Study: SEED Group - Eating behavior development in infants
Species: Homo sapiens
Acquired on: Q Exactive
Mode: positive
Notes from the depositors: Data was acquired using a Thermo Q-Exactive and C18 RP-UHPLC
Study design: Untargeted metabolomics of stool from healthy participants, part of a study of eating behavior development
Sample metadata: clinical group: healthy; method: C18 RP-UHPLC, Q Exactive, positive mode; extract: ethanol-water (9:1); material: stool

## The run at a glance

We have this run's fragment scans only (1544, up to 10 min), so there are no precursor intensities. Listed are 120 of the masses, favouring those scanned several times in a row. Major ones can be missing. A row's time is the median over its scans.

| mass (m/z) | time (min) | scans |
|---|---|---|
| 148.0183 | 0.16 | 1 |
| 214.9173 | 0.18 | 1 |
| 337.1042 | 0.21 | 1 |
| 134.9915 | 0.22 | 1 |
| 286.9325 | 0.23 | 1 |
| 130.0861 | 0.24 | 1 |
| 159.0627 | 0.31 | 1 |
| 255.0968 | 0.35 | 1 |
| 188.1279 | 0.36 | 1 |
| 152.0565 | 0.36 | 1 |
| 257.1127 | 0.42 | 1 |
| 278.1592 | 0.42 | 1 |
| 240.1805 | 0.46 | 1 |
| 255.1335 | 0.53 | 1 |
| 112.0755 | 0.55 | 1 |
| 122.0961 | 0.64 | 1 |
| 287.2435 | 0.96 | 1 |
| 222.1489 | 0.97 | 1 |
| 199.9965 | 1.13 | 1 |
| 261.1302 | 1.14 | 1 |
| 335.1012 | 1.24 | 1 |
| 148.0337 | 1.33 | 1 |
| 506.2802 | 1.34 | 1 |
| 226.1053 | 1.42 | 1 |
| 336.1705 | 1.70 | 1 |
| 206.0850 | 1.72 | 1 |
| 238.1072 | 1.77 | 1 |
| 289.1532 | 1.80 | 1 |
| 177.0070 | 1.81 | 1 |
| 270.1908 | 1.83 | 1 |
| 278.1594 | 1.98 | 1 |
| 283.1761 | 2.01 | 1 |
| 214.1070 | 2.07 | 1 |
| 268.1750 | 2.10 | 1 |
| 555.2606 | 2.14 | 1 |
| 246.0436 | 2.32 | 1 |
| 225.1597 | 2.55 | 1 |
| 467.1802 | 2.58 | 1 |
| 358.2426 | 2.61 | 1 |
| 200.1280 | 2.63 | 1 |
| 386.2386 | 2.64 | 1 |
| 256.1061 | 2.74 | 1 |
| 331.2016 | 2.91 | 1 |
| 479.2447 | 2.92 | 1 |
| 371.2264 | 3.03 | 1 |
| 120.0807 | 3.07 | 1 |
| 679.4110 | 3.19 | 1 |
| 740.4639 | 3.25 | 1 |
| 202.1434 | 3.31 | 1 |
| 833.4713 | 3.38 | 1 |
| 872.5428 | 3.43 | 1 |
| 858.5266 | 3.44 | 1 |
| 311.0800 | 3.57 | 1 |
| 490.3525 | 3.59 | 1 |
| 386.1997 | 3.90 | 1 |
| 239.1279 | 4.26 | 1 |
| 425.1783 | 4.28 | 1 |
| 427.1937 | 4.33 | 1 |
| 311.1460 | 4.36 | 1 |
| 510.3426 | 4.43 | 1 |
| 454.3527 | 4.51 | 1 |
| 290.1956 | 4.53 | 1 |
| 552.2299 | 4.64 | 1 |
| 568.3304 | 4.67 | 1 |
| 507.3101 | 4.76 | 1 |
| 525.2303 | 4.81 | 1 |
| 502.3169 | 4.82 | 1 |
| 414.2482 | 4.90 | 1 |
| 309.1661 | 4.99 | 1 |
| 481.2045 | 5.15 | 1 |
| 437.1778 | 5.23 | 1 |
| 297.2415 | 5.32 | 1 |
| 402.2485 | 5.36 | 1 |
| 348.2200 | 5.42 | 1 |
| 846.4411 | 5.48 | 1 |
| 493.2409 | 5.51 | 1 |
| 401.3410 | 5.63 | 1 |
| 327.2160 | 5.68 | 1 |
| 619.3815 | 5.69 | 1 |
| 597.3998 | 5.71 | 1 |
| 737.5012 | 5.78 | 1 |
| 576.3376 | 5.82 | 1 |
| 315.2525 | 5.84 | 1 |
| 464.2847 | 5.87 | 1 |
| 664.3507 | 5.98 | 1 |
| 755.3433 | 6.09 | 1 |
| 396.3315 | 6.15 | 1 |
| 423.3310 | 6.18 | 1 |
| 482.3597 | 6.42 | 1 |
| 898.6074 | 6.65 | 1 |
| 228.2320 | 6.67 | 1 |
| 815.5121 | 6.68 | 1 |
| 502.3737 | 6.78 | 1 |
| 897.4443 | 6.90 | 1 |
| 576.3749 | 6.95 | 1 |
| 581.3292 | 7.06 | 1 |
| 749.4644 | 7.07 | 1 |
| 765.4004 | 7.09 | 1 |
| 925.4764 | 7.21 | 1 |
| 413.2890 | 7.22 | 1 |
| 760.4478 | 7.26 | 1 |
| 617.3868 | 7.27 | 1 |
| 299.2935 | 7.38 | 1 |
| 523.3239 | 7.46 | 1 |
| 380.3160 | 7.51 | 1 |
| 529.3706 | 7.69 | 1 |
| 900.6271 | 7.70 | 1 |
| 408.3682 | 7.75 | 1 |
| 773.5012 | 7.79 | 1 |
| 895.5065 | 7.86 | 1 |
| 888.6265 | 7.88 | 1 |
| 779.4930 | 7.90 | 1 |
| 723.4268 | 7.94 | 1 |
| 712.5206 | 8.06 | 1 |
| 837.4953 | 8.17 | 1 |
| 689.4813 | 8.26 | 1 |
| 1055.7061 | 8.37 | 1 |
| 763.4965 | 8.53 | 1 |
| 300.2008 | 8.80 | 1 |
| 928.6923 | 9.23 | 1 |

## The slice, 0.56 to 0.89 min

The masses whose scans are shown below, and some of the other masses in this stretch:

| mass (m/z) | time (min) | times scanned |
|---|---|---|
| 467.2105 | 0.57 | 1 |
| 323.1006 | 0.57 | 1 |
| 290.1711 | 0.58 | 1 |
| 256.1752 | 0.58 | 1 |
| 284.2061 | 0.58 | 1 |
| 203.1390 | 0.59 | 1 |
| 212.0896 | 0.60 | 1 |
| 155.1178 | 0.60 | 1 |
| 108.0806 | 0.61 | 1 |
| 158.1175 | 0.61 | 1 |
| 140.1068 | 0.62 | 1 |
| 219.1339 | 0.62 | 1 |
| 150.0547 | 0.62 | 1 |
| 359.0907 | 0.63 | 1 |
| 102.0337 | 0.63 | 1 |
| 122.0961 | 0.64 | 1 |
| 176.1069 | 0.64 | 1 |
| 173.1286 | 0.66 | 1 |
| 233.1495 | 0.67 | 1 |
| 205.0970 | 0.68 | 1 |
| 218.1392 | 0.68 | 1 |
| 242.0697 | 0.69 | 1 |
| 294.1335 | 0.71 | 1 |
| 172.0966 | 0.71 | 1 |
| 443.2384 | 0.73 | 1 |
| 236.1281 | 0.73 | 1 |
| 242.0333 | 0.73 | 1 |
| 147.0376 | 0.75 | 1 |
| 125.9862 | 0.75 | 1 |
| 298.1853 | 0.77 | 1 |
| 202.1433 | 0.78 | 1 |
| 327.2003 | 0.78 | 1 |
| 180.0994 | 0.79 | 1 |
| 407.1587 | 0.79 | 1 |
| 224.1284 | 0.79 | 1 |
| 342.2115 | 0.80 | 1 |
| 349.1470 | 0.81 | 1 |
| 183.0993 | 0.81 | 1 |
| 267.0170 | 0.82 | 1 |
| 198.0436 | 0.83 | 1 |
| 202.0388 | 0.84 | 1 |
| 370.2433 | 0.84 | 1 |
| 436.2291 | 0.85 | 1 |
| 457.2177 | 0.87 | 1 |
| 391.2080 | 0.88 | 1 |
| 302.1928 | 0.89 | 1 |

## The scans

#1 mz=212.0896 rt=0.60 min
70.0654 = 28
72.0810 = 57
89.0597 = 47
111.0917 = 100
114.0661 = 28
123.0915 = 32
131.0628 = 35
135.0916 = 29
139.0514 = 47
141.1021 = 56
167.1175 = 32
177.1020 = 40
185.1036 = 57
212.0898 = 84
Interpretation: Ion formula probably C8H15NNaO4+. A better scan would help confirm this.

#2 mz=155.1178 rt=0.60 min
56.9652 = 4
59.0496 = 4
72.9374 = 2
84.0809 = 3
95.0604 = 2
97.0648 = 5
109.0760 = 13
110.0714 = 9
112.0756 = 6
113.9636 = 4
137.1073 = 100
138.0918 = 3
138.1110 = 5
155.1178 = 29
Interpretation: Ion formula C8H15N2O+; adduct and structure open. (p = 0.99).
Assigned peaks:
155.1178: C8H15N2O+ (precursor)
137.1073: C8H13N2+
112.0756: C6H10NO+
109.0760: C6H9N2+
97.0648: C6H9O+
59.0496: C3H7O+

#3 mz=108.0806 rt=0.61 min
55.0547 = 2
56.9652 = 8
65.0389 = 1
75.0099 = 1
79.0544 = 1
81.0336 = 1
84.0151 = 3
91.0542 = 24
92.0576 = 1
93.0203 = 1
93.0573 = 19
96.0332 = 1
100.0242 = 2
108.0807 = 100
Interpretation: C7H10N+; most likely C7H9N as [M+H]+. No structure assigned. (p = 0.98). Class: Benzene and substituted derivatives.
Assigned peaks:
108.0807: C7H10N+ (precursor)
93.0573: C6H7N+•
91.0542: C7H7+
65.0389: C5H5+
55.0547: C4H7+
Possible structures for C7H9N [M+H]+ (probability):
4-Methylaniline, Cc1ccc(N)cc1, p=0.19
o-Toluidine, Cc1ccccc1N, p=0.15
not listed, p=0.66

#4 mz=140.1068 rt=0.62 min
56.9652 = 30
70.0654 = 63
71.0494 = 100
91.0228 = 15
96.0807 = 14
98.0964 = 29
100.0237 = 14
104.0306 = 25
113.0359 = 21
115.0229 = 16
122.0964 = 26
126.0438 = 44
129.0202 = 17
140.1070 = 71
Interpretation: C8H14NO+; most likely C8H13NO as [M+H]+. No structure assigned. (p = 0.93).
Assigned peaks:
140.1070: C8H14NO+ (precursor)
122.0964: C8H12N+
98.0964: C6H12N+
96.0807: C6H10N+
71.0494: C4H7O+
70.0654: C4H8N+

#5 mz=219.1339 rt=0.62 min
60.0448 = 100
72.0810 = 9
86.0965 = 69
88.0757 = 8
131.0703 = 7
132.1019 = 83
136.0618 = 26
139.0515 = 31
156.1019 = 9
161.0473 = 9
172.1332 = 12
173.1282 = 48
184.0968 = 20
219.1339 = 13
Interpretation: C9H18N2O4, [M+H]+: Serylleucine or an isomer (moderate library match). CC(C)CC(NC(=O)C(N)CO)C(=O)O The isomer Ser-Ile (CCC(C)C(NC(=O)C(N)CO)C(=O)O) fits about as well. Compound class: Organic acids and derivatives > Carboxylic acids and derivatives.
Assigned peaks:
219.1339: C9H19N2O4+ (precursor)
184.0968: C9H14NO3+
173.1282: C8H17N2O2+
132.1019: C6H14NO2+
86.0965: C5H12N+
72.0810: C4H10N+
60.0448: C2H6NO+

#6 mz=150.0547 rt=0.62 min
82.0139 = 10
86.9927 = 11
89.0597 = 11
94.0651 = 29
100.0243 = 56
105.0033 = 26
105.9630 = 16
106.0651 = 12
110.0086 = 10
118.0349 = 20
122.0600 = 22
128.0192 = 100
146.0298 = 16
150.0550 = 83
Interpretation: Ion formula probably C8H8NO2+. Much of the strong signal is not assigned to this ion.

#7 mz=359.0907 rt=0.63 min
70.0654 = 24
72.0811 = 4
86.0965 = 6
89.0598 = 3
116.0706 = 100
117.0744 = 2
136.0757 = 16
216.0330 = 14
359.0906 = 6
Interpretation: C14H19N2O7S+; most likely C14H18N2O7S as [M+H]+. No structure assigned. (p = 0.99). Class: Carboxylic acids and derivatives.
Assigned peaks:
359.0906: C14H19N2O7S+ (precursor)
216.0330: C8H10NO4S+
136.0757: C8H10NO+
116.0706: C5H10NO2+
86.0965: C5H12N+
72.0811: C4H10N+
70.0654: C4H8N+
Possible structures for C14H18N2O7S [M+H]+ (probability):
NC(Cc1ccc(OS(=O)(=O)O)cc1)C(=O)N1CCCC1C(=O)O (in silico), p=0.21
not listed, p=0.79

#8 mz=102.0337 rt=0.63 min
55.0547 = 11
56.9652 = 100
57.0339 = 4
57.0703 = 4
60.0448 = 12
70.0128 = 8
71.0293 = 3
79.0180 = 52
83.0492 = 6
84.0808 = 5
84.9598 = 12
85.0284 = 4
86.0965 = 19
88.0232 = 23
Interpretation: Unknown.

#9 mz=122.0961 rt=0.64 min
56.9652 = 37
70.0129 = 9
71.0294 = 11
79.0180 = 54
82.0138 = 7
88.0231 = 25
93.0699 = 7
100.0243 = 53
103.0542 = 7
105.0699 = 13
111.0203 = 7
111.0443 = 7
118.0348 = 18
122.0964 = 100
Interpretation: Comes out with scan 4, and the two masses fit one molecule, C8H13NO, as [M+H]+ there and [M+H-H2O]+ here. That would make the ion C8H12N+.

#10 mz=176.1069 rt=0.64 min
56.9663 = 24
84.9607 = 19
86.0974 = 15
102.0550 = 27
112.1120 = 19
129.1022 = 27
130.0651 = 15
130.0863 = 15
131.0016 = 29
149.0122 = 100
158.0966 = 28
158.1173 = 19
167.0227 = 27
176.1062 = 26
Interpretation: Ion formula probably C11H14NO+. Much of the strong signal is not assigned to this ion.

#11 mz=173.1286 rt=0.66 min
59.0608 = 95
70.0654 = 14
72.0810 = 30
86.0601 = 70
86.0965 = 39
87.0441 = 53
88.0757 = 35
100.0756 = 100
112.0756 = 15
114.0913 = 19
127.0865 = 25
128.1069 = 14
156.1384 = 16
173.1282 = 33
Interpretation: Ion formula C8H17N2O2+; adduct and structure open. Possibly formed in the source. (p = 0.99).
Assigned peaks:
173.1282: C8H17N2O2+ (precursor)
128.1069: C7H14NO+
127.0865: C6H11N2O+
114.0913: C6H12NO+
112.0756: C6H10NO+
100.0756: C5H10NO+
88.0757: C4H10NO+
87.0441: C4H7O2+
86.0965: C5H12N+
86.0601: C4H8NO+
72.0810: C4H10N+
70.0654: C4H8N+
59.0608: C2H7N2+

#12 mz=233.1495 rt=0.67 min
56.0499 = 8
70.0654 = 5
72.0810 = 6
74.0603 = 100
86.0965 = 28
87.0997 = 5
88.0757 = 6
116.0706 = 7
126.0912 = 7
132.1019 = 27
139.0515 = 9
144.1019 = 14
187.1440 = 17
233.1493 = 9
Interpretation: C10H21N2O4+; most likely C10H20N2O4 as [M+H]+. No structure assigned. (p = 0.94). Class: Carboxylic acids and derivatives.
Assigned peaks:
233.1493: C10H21N2O4+ (precursor)
187.1440: C9H19N2O2+
144.1019: C7H14NO2+
132.1019: C6H14NO2+
126.0912: C7H12NO+
116.0706: C5H10NO2+
88.0757: C4H10NO+
86.0965: C5H12N+
74.0603: C3H8NO+
72.0810: C4H10N+
70.0654: C4H8N+
56.0499: C3H6N+

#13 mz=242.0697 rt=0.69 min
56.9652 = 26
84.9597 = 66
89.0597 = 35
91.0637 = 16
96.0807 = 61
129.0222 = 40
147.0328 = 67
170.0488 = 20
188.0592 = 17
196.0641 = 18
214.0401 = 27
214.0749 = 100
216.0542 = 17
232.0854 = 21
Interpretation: Probably not a sample metabolite as such: calcium adduct ion, CaC9H16NO4+. (p = 0.54)

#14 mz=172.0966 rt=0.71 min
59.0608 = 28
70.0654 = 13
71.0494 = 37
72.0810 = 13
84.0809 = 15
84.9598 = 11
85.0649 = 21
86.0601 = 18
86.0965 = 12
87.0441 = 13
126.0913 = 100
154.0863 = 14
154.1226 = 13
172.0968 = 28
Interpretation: C8H14NO3+; most likely C8H13NO3 as [M+H]+. No structure assigned. (p = 0.92).
Assigned peaks:
172.0968: C8H14NO3+ (precursor)
154.0863: C8H12NO2+
126.0913: C7H12NO+
87.0441: C4H7O2+
86.0965: C5H12N+
86.0601: C4H8NO+
85.0649: C5H9O+
84.0809: C5H10N+
72.0810: C4H10N+
71.0494: C4H7O+
70.0654: C4H8N+

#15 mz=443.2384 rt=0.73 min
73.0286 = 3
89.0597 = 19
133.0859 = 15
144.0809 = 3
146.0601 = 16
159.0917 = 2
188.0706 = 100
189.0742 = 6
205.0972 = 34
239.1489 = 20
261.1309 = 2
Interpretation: Formula candidates: C21H35N2O8+, score 0.54. Under C21H35N2O8+: peaks explained: 239.1489 C10H23O6+, 205.0972 C11H13N2O2+, 188.0706 C11H10NO2+, 146.0601 C9H8NO+, 89.0597 C4H9O2+.

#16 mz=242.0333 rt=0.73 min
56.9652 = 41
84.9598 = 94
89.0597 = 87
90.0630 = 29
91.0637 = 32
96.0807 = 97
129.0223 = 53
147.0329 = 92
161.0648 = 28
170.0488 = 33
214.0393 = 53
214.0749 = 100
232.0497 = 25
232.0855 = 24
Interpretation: Losses from the precursor: CO to 214.0393. Fragments with one fitting formula: 89.0597 C4H9O2+. Possible markers: 89.0597 (polyethylene glycol unit).

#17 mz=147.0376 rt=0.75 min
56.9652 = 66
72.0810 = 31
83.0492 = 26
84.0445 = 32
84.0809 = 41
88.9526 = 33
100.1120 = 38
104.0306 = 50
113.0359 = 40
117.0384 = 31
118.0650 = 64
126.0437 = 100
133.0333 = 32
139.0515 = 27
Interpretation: No annotation.

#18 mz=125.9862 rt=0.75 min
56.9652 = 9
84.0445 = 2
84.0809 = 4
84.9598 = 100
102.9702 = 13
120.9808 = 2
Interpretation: Probably not a sample metabolite as such: calcium adduct ion, CaC3H4NO2+. (p = 0.65)

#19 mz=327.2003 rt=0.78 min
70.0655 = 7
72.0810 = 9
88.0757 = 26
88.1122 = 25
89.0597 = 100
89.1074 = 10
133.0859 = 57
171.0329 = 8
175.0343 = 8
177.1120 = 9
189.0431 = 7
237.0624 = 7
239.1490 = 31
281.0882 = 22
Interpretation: [M+H]+ of C14H30O8, probably heptaethylene glycol, OCCOCCOCCOCCOCCOCCOCCO. (p = 0.89). Class: Organooxygen compounds.
Assigned peaks:
239.1490: C10H23O6+
177.1120: C8H17O4+
89.0597: C4H9O2+
Possible structures for C14H30O8 [M+H]+ (probability):
heptaethylene glycol, OCCOCCOCCOCCOCCOCCOCCO, p=0.89
not listed, p=0.11

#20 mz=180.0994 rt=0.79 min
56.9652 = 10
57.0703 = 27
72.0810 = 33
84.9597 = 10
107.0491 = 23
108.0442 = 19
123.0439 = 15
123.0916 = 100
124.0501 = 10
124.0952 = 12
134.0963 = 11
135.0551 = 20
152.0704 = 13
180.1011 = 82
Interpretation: Fragments with one fitting formula: 124.0501 C5H6N3O+, 123.0916 C7H11N2+, 72.0810 C4H10N+, 57.0703 C4H9+.

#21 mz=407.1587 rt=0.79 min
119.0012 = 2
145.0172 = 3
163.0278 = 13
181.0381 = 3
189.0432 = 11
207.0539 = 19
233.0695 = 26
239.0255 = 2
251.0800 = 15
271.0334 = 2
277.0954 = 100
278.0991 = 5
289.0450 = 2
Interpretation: Formula candidates: C15H27N4O7S+, score 0.09.

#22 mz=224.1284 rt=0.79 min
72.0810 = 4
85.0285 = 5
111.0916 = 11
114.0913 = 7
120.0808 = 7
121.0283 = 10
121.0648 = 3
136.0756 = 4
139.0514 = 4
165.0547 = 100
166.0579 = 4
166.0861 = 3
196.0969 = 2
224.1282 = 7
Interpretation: C12H18NO3+; most likely C12H18NO3 as [M]+. No structure assigned. (p = 0.75).
Assigned peaks:
224.1282: C12H18NO3+ (precursor)
165.0547: C9H9O3+
121.0283: C7H5O2+
120.0808: C8H10N+
114.0913: C6H12NO+
85.0285: C4H5O2+
Possible structures for C12H18NO3 [M]+ (probability):
4-Hydroxybenzoylcholine, C[N+](C)(C)CCOC(=O)c1ccc(O)cc1, p=0.30
not listed, p=0.70

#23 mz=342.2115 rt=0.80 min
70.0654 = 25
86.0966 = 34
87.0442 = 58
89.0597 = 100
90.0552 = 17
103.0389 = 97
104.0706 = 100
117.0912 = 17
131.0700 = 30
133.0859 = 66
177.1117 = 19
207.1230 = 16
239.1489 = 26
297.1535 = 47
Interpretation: Ion formula probably C14H32NO8+. A better scan would help confirm this. (p = 0.72).
Assigned peaks:
297.1535: C12H25O8+
239.1489: C10H23O6+
207.1230: C9H19O5+
177.1117: C8H17O4+
131.0700: C6H11O3+
117.0912: C6H13O2+
103.0389: C4H7O3+
89.0597: C4H9O2+
87.0442: C4H7O2+

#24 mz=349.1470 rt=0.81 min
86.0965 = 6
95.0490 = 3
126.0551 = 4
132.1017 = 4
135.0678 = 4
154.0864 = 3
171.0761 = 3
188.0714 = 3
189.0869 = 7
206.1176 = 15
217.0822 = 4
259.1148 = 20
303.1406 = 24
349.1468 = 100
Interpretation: Fragments with one fitting formula: 171.0761 C7H11N2O3+, 154.0864 C8H12NO2+, 126.0551 C6H8NO2+, 86.0965 C5H12N+. Possible markers: 86.0965 (leucine or isoleucine immonium).

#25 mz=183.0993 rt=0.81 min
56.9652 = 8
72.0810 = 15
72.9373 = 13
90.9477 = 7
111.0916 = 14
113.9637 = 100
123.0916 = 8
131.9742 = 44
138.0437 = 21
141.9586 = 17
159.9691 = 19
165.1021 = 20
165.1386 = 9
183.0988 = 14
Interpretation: Reads as inorganic or metal-containing ion. (p = 0.80)

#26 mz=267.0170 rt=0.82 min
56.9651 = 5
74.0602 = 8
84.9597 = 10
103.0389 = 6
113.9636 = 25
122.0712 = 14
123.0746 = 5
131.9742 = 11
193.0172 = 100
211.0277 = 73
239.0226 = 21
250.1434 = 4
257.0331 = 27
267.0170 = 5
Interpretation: Reads as metal adduct ion. (p = 0.89)

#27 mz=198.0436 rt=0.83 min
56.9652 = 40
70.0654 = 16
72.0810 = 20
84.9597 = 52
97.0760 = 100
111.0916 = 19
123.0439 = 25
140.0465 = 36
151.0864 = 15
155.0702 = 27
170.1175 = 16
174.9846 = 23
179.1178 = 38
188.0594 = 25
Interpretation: Probably not a sample metabolite as such: calcium adduct ion, CaC7H12NO3+. (p = 0.58)

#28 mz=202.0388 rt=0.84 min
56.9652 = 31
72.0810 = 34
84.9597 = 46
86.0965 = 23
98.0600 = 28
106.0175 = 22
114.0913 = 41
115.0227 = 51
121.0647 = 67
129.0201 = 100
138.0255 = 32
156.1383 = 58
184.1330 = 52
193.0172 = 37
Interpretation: Fragments with one fitting formula: 98.0600 C5H8NO+.

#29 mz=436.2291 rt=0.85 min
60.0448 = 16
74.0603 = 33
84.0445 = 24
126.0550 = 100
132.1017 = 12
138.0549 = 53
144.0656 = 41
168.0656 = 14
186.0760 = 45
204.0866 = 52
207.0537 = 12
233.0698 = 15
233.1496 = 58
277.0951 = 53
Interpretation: C18H34N3O9+; most likely C18H33N3O9 as [M+H]+. No structure assigned. (p = 0.98). Class: Organooxygen compounds.
Assigned peaks:
233.1496: C10H21N2O4+
233.0698: C15H9N2O+
204.0866: C8H14NO5+
186.0760: C8H12NO4+
168.0656: C8H10NO3+
144.0656: C6H10NO3+
138.0549: C7H8NO2+
132.1017: C6H14NO2+
126.0550: C6H8NO2+
84.0445: C4H6NO+
74.0603: C3H8NO+
60.0448: C2H6NO+
Possible structures for C18H33N3O9 [M+H]+ (probability):
CC(=O)NC1C(OC(C)C(N)C(=O)NC(CC(C)C)C(=O)O)OC(CO)C(O)C1O (in silico), p=0.10
CCC(C)C(NC(=O)C(N)C(C)OC1OC(CO)C(O)C(O)C1NC(C)=O)C(=O)O (in silico), p=0.06
not listed, p=0.84

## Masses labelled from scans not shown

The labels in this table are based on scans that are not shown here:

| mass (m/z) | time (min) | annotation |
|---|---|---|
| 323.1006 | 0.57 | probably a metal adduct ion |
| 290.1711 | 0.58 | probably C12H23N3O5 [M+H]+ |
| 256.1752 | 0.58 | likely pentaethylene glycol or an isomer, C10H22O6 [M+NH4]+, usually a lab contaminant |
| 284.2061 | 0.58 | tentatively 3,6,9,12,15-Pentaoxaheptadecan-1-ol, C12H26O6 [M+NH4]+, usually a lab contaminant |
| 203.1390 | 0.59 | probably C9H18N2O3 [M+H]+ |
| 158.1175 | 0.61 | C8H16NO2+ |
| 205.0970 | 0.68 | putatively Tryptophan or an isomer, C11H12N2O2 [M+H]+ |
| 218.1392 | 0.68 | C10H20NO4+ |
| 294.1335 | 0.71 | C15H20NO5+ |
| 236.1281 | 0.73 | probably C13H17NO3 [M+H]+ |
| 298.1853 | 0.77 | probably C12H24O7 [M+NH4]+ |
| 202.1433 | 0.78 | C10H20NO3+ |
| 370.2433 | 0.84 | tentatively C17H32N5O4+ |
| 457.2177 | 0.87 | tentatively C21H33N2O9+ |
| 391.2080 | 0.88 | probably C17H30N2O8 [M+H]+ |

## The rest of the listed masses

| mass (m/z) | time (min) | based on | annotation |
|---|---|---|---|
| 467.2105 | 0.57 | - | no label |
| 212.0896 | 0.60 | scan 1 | tentatively C8H15NNaO4+ |
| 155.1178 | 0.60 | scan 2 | C8H15N2O+ |
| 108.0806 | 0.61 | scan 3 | probably C7H9N [M+H]+ |
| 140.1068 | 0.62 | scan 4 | probably C8H13NO [M+H]+ |
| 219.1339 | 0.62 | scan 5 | tentatively Serylleucine or an isomer, C9H18N2O4 [M+H]+ |
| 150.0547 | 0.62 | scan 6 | tentatively C8H8NO2+ (the spectrum may be mixed) |
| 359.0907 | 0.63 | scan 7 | probably C14H18N2O7S [M+H]+ |
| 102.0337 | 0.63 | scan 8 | no label |
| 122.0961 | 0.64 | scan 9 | probably C8H12N+ (the spectrum may be mixed) |
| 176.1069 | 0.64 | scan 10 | tentatively C11H14NO+ (the spectrum may be mixed) |
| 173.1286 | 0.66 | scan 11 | C8H17N2O2+ |
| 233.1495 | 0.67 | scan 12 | probably C10H20N2O4 [M+H]+ |
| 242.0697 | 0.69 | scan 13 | probably a calcium adduct ion |
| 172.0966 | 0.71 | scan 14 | probably C8H13NO3 [M+H]+ |
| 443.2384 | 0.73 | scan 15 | no label |
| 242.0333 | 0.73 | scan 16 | no label |
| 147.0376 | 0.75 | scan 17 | no label |
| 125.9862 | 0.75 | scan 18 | probably a calcium adduct ion |
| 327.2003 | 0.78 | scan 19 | likely heptaethylene glycol, C14H30O8 [M+H]+, usually a lab contaminant |
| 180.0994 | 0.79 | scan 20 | no label |
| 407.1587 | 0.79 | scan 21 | no label |
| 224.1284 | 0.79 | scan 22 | probably C12H18NO3 [M]+ |
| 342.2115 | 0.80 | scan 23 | tentatively C14H32NO8+ |
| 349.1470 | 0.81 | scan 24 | no label |
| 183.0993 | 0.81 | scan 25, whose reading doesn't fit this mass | no label |
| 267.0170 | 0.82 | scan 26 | probably a metal adduct ion |
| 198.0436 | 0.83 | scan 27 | probably a calcium adduct ion |
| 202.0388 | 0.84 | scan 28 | no label |
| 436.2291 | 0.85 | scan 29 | probably C18H33N3O9 [M+H]+ |
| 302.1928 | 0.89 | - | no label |